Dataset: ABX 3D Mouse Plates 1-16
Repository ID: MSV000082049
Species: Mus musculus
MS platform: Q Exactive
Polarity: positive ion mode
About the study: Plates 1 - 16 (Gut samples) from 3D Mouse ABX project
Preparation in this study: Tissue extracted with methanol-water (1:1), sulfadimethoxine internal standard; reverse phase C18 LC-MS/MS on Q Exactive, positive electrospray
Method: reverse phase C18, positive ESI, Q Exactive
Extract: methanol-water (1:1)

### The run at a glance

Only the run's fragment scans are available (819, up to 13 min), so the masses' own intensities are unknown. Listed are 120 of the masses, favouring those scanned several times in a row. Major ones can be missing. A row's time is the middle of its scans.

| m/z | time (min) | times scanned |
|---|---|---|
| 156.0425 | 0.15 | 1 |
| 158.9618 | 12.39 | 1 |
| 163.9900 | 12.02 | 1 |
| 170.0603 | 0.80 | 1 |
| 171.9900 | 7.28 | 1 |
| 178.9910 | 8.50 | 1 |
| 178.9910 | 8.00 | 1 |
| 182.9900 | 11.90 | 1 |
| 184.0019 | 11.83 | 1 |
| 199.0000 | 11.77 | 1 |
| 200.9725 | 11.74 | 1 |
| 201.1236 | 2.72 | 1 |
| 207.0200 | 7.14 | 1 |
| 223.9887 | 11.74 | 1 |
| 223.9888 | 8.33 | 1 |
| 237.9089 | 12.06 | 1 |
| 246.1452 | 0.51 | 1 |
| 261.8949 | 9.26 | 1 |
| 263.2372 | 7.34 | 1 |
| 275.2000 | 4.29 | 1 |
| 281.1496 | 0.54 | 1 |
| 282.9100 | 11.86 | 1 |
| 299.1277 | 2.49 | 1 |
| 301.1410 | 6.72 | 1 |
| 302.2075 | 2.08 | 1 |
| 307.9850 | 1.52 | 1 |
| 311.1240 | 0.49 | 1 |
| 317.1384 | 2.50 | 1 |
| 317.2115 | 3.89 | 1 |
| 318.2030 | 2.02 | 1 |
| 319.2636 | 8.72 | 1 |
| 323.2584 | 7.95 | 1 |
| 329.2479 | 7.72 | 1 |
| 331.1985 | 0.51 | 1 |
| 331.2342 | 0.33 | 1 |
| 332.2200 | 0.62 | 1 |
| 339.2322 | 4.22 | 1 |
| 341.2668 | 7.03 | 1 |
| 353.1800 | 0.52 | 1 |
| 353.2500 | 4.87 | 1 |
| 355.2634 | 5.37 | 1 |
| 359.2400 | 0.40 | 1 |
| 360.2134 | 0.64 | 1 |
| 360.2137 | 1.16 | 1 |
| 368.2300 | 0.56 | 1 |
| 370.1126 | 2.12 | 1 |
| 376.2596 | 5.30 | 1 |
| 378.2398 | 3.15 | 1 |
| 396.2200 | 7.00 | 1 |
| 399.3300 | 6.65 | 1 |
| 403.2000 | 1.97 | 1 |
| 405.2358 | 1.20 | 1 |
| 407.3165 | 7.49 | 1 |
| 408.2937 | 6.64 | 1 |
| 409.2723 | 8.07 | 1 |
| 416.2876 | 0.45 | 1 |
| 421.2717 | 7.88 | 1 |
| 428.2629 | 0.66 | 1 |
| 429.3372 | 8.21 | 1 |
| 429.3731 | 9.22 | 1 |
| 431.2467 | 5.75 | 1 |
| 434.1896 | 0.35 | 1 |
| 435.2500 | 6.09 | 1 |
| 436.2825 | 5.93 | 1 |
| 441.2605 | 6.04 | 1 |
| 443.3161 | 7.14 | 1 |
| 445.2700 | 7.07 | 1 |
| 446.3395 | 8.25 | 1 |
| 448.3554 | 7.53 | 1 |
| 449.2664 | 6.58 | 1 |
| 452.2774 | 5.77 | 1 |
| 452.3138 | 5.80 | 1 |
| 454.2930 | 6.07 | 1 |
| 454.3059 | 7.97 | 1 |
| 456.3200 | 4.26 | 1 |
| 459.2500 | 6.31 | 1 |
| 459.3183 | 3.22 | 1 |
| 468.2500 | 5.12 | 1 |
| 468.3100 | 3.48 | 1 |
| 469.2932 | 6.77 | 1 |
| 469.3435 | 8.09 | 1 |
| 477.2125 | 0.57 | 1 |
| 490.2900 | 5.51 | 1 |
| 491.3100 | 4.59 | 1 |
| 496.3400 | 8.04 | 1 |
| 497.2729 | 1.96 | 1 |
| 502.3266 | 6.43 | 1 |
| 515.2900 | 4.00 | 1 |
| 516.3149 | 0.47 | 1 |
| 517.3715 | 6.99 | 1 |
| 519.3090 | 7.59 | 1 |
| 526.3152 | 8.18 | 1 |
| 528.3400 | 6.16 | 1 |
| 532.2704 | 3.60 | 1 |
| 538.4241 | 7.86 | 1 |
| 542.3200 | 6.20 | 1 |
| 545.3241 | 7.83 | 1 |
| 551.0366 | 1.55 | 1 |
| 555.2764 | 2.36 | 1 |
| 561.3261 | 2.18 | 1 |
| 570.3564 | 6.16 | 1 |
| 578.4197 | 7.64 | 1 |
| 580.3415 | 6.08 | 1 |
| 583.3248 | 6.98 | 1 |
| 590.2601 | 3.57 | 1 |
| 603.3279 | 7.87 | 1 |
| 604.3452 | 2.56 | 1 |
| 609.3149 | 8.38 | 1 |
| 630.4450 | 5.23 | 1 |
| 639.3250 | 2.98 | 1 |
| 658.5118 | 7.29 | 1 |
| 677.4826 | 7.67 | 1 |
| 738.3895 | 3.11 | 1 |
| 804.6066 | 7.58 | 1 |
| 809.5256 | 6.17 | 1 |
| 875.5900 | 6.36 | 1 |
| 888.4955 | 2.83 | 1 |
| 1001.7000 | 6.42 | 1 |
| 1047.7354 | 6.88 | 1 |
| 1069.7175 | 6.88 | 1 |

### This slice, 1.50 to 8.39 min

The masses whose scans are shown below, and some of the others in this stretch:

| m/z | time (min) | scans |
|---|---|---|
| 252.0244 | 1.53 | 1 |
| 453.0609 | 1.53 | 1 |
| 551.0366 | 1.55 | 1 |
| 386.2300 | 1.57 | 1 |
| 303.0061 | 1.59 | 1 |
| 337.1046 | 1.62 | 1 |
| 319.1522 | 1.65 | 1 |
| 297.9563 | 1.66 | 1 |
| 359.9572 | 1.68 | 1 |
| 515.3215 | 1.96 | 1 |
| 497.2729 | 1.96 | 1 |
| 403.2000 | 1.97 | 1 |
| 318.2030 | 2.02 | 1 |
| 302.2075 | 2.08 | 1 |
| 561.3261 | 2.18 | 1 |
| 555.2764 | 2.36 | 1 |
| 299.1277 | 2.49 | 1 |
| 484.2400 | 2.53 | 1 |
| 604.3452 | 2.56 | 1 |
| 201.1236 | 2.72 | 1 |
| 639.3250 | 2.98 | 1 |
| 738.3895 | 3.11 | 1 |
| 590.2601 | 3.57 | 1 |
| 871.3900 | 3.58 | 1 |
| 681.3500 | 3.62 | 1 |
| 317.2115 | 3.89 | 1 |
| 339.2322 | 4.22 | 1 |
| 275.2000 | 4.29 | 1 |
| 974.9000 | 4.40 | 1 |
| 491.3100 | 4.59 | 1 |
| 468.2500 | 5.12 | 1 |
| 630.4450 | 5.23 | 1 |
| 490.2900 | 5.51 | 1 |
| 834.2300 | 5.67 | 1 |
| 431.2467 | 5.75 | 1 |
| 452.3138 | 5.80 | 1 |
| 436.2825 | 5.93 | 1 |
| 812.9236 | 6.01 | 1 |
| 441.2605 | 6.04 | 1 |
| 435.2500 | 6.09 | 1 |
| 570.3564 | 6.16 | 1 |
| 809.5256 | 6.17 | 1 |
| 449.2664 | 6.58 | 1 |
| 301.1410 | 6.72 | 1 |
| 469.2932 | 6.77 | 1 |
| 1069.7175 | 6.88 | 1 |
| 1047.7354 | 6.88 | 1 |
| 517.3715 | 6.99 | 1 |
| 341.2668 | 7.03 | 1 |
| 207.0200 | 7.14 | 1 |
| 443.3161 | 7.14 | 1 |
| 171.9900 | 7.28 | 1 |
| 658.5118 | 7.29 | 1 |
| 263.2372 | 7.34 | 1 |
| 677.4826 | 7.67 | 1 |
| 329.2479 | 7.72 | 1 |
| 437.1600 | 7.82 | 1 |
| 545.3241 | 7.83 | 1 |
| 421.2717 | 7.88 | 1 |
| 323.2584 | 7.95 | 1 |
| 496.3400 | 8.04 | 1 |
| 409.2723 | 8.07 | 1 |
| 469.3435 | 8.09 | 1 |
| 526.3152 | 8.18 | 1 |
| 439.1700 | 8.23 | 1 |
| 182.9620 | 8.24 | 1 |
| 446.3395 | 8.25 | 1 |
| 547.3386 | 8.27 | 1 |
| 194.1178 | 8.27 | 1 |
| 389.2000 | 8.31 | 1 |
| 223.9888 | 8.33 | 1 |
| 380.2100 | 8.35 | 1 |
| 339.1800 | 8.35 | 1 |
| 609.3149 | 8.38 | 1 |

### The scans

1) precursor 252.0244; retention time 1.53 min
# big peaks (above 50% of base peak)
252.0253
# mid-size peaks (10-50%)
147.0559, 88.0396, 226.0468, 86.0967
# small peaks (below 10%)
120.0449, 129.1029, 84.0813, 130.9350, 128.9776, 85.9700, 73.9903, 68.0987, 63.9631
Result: By mass alone: 88.0396 C3H6NO2+.

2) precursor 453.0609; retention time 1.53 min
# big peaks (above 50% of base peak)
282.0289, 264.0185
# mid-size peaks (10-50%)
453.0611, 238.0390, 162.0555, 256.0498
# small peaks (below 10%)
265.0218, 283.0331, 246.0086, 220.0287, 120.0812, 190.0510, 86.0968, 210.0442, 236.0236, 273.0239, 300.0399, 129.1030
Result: Tentative formulas, best first: C18H17N2O10S+, score 0.47.

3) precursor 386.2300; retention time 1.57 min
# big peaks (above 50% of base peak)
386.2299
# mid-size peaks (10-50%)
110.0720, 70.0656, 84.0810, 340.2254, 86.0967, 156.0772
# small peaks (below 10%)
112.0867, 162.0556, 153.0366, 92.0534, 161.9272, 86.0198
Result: Tentative composition C18H32N3O6+.
Fragment ions:
m/z 70.0656 C4H8N+
m/z 84.0810 C5H10N+
m/z 86.0967 C5H12N+
m/z 110.0720 C5H8N3+
m/z 112.0867 C5H10N3+
m/z 156.0772 C6H10N3O2+
m/z 162.0556 C9H8NO2+
m/z 386.2299 C18H32N3O6+ (precursor)

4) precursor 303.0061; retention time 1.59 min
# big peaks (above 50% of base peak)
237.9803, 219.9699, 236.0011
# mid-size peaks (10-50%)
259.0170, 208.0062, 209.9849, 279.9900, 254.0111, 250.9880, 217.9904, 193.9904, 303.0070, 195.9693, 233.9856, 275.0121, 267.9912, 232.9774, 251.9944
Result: Likely iron adduct ion: FeC12H11N2O4+.

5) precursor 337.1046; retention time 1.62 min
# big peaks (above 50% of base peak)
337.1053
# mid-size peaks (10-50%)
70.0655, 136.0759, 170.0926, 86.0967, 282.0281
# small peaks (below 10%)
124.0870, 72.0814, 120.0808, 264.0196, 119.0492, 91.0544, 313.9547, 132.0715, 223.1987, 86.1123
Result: Tentative composition C15H18N3O4S+. The selected precursor is its M+1 isotope peak.

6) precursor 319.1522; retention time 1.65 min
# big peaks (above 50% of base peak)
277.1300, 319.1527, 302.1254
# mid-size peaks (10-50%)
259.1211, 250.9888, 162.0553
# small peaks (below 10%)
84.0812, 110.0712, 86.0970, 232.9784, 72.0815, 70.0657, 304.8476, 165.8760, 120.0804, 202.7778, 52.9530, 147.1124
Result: Tentative composition C14H19N6O3+. A better scan would help confirm this.
Fragment ions:
m/z 70.0657 C4H8N+
m/z 72.0815 C4H10N+
m/z 84.0812 C5H10N+
m/z 86.0970 C5H12N+
m/z 110.0712 C5H8N3+
m/z 120.0804 C8H10N+
m/z 147.1124 C6H15N2O2+
m/z 162.0553 C9H8NO2+
m/z 277.1300 C13H17N4O3+ (CH2N2 lost)
m/z 302.1254 C14H16N5O3+ (NH3 lost)
m/z 319.1527 C14H19N6O3+ (precursor)

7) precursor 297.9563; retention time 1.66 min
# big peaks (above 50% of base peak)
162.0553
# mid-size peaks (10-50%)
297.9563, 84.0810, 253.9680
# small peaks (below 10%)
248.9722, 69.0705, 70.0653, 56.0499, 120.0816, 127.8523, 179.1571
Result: Mass differences fit CO2 to 253.9680. By mass alone: 84.0810 C5H10N+, 70.0653 C4H8N+, 69.0705 C5H9+, 56.0499 C3H6N+.

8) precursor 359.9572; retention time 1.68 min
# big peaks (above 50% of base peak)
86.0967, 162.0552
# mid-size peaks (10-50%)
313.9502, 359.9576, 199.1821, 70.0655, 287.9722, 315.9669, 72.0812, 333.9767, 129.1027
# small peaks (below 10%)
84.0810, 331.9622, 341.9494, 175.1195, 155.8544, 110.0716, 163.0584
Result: Mass differences fit CO2 to 315.9669. By mass alone: 129.1027 C6H13N2O+, 110.0716 C5H8N3+, 86.0967 C5H12N+, 84.0810 C5H10N+, 72.0812 C4H10N+, 70.0655 C4H8N+. Commonly read as 86.0967 (leucine or isoleucine immonium), 70.0655 (proline immonium), though other structures fit.

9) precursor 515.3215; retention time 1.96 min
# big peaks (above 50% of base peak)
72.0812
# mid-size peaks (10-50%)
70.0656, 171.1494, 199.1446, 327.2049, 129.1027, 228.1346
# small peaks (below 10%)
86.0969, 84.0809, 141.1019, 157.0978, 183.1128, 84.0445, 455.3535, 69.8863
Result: Ion C23H43N6O7+, likely [M+H]+ of C23H42N6O7; structure open. Likely class: Carboxylic acids and derivatives.
Fragment ions:
m/z 70.0656 C4H8N+
m/z 72.0812 C4H10N+
m/z 84.0445 C4H6NO+
m/z 84.0809 C5H10N+
m/z 86.0969 C5H12N+
m/z 129.1027 C6H13N2O+
m/z 141.1019 C7H13N2O+
m/z 157.0978 C7H13N2O2+
m/z 171.1494 C9H19N2O+
m/z 183.1128 C9H15N2O2+
m/z 199.1446 C10H19N2O2+
m/z 228.1346 C10H18N3O3+
m/z 327.2049 C17H29NO5+•
Structure candidates for C23H42N6O7 [M+H]+, most likely first:
13% CC(NC(=O)C(NC(=O)C(C)NC(=O)CNC(=O)C(NC(=O)C(N)C(C)C)C(C)C)C(C)C)C(=O)O (in silico)
87% none of these

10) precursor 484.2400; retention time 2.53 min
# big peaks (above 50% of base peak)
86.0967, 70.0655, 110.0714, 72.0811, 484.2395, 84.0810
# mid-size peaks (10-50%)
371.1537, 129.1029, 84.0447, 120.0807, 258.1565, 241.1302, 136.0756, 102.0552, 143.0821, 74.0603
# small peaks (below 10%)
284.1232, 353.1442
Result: Tentative composition C19H35N5NaO8+. Another ion of the same compound would help confirm this.
Fragment ions:
m/z 70.0655 C4H8N+
m/z 72.0811 C4H10N+
m/z 74.0603 C3H8NO+
m/z 84.0447 C4H6NO+
m/z 84.0810 C5H10N+
m/z 86.0967 C5H12N+
m/z 102.0552 C4H8NO2+
m/z 110.0714 C5H8N3+
m/z 120.0807 C8H10N+
m/z 129.1029 C6H13N2O+
m/z 136.0756 C8H10NO+
m/z 143.0821 C6H11N2O2+
m/z 241.1302 C10H17N4O3+
m/z 258.1565 C10H20N5O3+
m/z 284.1232 C10H19N3NaO5+
m/z 353.1442 C13H22N4NaO6+
m/z 371.1537 C13H24N4NaO7+
m/z 484.2395 C19H35N5NaO8+ (precursor)

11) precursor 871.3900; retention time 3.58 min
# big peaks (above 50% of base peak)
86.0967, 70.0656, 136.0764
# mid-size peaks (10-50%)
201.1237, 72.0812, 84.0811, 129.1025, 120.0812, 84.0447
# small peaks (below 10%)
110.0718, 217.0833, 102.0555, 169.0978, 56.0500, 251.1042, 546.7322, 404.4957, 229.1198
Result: By mass alone: 169.0978 C8H13N2O2+, 136.0764 C8H10NO+, 129.1025 C6H13N2O+, 120.0812 C8H10N+, 110.0718 C5H8N3+, 102.0555 C4H8NO2+, 86.0967 C5H12N+, 84.0811 C5H10N+, 84.0447 C4H6NO+, 72.0812 C4H10N+, 70.0656 C4H8N+, 56.0500 C3H6N+. Commonly read as 136.0764 (tyrosine immonium), 120.0812 (phenylalanine immonium), 86.0967 (leucine or isoleucine immonium), though other structures fit.

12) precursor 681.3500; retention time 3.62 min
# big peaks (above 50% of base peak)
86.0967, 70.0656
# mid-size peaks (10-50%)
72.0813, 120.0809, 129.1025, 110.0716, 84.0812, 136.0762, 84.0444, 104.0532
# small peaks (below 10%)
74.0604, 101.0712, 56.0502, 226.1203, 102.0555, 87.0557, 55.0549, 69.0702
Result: By mass alone: 136.0762 C8H10NO+, 129.1025 C6H13N2O+, 120.0809 C8H10N+, 110.0716 C5H8N3+, 101.0712 C4H9N2O+, 86.0967 C5H12N+, 84.0812 C5H10N+, 84.0444 C4H6NO+, 74.0604 C3H8NO+, 72.0813 C4H10N+, 70.0656 C4H8N+, 56.0502 C3H6N+. Commonly read as 136.0762 (tyrosine immonium), 120.0809 (phenylalanine immonium), 110.0716 (histidine immonium), though other structures fit.

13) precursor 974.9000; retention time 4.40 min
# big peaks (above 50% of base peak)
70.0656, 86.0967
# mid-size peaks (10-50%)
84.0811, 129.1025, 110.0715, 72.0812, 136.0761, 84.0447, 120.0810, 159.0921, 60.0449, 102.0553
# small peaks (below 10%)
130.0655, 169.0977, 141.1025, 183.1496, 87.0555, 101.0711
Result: By mass alone: 169.0977 C8H13N2O2+, 159.0921 C10H11N2+, 141.1025 C7H13N2O+, 136.0761 C8H10NO+, 130.0655 C9H8N+, 129.1025 C6H13N2O+, 120.0810 C8H10N+, 110.0715 C5H8N3+, 102.0553 C4H8NO2+, 101.0711 C4H9N2O+, 87.0555 C3H7N2O+, 86.0967 C5H12N+, 84.0811 C5H10N+, 84.0447 C4H6NO+, 72.0812 C4H10N+, 70.0656 C4H8N+, 60.0449 C2H6NO+. Commonly read as 136.0761 (tyrosine immonium), 120.0810 (phenylalanine immonium), 110.0715 (histidine immonium), though other structures fit.

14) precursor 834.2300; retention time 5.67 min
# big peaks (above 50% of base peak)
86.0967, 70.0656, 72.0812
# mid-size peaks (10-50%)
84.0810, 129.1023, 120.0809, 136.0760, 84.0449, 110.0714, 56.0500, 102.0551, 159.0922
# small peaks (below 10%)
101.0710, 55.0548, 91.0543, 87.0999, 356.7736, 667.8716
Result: By mass alone: 159.0922 C10H11N2+, 136.0760 C8H10NO+, 129.1023 C6H13N2O+, 120.0809 C8H10N+, 110.0714 C5H8N3+, 102.0551 C4H8NO2+, 101.0710 C4H9N2O+, 91.0543 C7H7+, 86.0967 C5H12N+, 84.0810 C5H10N+, 84.0449 C4H6NO+, 72.0812 C4H10N+, 70.0656 C4H8N+, 56.0500 C3H6N+, 55.0548 C4H7+. Commonly read as 136.0760 (tyrosine immonium), 120.0809 (phenylalanine immonium), 110.0714 (histidine immonium), though other structures fit.

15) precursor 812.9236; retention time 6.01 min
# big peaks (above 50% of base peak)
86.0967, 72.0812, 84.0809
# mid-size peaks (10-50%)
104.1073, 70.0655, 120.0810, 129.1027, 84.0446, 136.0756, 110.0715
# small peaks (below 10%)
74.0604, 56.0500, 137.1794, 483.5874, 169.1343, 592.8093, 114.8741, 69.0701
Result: By mass alone: 169.1343 C9H17N2O+, 129.1027 C6H13N2O+, 120.0810 C8H10N+, 110.0715 C5H8N3+, 104.1073 C5H14NO+, 86.0967 C5H12N+, 84.0809 C5H10N+, 84.0446 C4H6NO+, 74.0604 C3H8NO+, 72.0812 C4H10N+, 70.0655 C4H8N+, 69.0701 C5H9+, 56.0500 C3H6N+. Commonly read as 120.0810 (phenylalanine immonium), 110.0715 (histidine immonium), 104.1073 (choline), though other structures fit.

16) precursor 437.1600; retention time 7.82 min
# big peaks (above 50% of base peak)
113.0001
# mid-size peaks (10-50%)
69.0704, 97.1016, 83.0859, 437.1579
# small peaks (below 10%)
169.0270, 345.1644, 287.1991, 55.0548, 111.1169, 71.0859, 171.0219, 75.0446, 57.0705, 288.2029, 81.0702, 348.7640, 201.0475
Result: By mass alone: 111.1169 C8H15+, 97.1016 C7H13+, 83.0859 C6H11+, 71.0859 C5H11+, 69.0704 C5H9+, 55.0548 C4H7+.

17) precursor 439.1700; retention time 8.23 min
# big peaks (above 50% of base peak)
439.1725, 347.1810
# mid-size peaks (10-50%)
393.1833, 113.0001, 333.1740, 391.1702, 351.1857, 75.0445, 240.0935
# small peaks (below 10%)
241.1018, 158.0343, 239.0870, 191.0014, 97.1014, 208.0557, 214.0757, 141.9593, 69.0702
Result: By mass alone: 97.1014 C7H13+, 75.0445 C3H7O2+, 69.0702 C5H9+.

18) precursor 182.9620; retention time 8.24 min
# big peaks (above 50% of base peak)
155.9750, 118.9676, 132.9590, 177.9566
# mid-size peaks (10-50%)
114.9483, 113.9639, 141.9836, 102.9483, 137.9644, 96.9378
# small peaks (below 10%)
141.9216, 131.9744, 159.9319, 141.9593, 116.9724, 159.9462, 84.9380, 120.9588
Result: Likely inorganic or metal-containing ion.

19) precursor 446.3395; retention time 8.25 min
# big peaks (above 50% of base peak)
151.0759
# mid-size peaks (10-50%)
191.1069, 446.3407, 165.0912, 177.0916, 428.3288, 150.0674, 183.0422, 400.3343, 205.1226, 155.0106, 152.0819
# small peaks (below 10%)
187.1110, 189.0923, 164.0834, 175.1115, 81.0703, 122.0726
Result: Mass differences fit H2O to 428.3288, CH2O2 to 400.3343. By mass alone: 151.0759 C9H11O2+. Tentative formulas, best first: C24H49NO4P+, score 0.47; C26H44N3O3+, score 0.32.

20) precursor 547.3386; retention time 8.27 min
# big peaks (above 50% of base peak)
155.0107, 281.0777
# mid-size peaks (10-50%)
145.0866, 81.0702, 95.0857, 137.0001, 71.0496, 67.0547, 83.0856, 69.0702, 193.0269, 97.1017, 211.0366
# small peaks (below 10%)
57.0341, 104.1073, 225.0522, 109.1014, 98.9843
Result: Ion C28H52O8P+, likely [M+H]+ of C28H51O8P; structure open. Likely class: Glycerophospholipids.
Fragment ions:
m/z 57.0341 C3H5O+
m/z 67.0547 C5H7+
m/z 69.0702 C5H9+
m/z 71.0496 C4H7O+
m/z 81.0702 C6H9+
m/z 83.0856 C6H11+
m/z 95.0857 C7H11+
m/z 97.1017 C7H13+
m/z 98.9843 H4O4P+
m/z 109.1014 C8H13+
m/z 137.0001 C3H6O4P+
m/z 145.0866 C7H13O3+
m/z 155.0107 C3H8O5P+
m/z 193.0269 C6H10O5P+
m/z 211.0366 C6H12O6P+
m/z 225.0522 C7H14O6P+

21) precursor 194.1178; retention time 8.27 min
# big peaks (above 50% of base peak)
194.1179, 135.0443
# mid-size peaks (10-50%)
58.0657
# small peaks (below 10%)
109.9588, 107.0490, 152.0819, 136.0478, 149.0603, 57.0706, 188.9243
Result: Tentatively (4-carboxyphenyl)methyl-trimethylazanium, C[N+](C)(C)Cc1ccc(C(=O)O)cc1 (C11H16NO2, [M]+).
Fragment ions:
m/z 58.0657 C3H8N+
m/z 135.0443 C8H7O2+ (C3H9N lost)
m/z 194.1179 C11H16NO2+ (precursor)
Structure candidates for C11H16NO2 [M]+, most likely first:
58% (4-carboxyphenyl)methyl-trimethylazanium, C[N+](C)(C)Cc1ccc(C(=O)O)cc1
6% (3-carboxyphenyl)methyl-trimethylazanium, C[N+](C)(C)Cc1cccc(C(=O)O)c1
36% none of these

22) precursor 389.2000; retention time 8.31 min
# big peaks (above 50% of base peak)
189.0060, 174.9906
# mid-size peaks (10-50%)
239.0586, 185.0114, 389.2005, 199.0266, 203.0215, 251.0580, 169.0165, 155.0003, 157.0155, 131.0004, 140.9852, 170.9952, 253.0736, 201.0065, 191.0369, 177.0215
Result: Likely metal adduct ion.

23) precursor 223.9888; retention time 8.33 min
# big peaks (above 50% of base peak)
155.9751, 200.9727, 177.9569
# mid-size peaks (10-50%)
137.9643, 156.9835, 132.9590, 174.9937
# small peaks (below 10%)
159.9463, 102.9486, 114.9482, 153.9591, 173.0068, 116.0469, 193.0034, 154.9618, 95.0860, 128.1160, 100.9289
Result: Likely inorganic or metal-containing ion.

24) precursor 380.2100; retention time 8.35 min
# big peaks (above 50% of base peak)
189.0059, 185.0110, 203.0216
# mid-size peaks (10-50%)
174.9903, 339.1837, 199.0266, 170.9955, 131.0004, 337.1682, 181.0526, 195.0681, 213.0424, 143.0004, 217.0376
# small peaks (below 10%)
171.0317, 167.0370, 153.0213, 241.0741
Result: Likely metal adduct ion.

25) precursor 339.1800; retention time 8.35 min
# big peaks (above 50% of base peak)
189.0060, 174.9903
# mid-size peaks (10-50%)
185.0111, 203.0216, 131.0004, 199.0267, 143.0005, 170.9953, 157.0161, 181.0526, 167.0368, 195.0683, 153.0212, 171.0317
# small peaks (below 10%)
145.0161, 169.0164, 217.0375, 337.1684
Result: Likely metal adduct ion.

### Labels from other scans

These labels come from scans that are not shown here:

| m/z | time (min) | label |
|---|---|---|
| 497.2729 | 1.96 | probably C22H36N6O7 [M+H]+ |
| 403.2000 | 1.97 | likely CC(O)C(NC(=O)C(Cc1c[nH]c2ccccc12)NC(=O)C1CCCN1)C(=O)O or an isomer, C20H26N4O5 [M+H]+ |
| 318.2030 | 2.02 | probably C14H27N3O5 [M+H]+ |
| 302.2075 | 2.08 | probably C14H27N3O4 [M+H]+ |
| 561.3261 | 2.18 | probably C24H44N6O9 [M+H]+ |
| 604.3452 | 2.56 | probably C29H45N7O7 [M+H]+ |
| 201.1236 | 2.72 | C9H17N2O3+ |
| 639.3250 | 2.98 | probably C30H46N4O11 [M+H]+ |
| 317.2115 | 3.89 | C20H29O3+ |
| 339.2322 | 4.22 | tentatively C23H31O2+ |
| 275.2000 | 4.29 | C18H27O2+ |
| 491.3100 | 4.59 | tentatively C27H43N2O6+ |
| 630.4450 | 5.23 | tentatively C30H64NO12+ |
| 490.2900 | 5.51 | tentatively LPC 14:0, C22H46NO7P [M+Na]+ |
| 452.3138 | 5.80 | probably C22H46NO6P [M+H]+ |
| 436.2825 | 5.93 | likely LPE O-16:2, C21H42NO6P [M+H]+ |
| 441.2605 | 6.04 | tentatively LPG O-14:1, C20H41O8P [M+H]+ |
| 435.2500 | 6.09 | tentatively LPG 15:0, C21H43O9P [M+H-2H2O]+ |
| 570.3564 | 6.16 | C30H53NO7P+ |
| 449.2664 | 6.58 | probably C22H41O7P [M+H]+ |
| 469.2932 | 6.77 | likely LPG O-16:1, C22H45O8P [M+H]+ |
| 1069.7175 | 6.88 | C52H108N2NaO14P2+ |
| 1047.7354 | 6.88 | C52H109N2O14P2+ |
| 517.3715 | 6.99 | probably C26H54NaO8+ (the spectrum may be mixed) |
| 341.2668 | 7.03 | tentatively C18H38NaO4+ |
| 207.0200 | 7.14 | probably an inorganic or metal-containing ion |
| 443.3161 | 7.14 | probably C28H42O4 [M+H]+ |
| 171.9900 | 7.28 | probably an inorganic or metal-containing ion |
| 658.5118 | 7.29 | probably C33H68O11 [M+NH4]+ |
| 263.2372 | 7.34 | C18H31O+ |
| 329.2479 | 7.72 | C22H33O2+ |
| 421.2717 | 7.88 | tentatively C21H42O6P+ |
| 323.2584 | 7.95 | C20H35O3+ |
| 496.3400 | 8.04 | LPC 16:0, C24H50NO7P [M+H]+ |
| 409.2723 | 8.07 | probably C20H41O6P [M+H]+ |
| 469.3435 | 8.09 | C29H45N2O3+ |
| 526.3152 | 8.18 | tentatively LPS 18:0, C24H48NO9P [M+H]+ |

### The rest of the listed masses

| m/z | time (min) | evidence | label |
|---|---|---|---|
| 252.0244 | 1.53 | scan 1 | not assigned |
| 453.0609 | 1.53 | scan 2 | not assigned |
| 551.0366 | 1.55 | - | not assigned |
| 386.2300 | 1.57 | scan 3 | tentatively C18H32N3O6+ |
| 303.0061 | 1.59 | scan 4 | probably an iron adduct ion |
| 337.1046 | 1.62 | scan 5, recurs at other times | perhaps an isotope peak of C15H18N3O4S+ (perhaps background, or a peak's tail) |
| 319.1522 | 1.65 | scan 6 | tentatively C14H19N6O3+ |
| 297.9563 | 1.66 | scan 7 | not assigned |
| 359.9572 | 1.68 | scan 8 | not assigned |
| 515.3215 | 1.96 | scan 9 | probably C23H42N6O7 [M+H]+ |
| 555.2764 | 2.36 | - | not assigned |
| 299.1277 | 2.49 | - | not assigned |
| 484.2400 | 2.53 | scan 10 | tentatively C19H35N5NaO8+ |
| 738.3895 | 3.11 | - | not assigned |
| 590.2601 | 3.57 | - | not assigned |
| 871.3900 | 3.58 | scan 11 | not assigned |
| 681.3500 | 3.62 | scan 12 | not assigned |
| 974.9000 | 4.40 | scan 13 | not assigned |
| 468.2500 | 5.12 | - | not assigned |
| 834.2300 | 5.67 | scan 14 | not assigned |
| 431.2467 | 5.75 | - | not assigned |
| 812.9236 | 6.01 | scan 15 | not assigned |
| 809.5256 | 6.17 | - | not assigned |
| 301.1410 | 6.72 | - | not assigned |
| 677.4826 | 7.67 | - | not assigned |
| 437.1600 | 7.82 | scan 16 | not assigned |
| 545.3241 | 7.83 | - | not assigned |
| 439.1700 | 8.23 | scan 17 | not assigned |
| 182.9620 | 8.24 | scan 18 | probably an inorganic or metal-containing ion |
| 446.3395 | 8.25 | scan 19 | not assigned |
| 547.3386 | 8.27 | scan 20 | probably C28H51O8P [M+H]+ |
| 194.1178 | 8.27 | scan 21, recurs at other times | tentatively (4-carboxyphenyl)methyl-trimethylazanium, C11H16NO2 [M]+, usually a lab contaminant (perhaps background, or a peak's tail) |
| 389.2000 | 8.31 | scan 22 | probably a metal adduct ion |
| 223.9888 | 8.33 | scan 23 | probably an inorganic or metal-containing ion |
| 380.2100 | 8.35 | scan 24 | probably a metal adduct ion |
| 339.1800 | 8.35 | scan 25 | probably a metal adduct ion |
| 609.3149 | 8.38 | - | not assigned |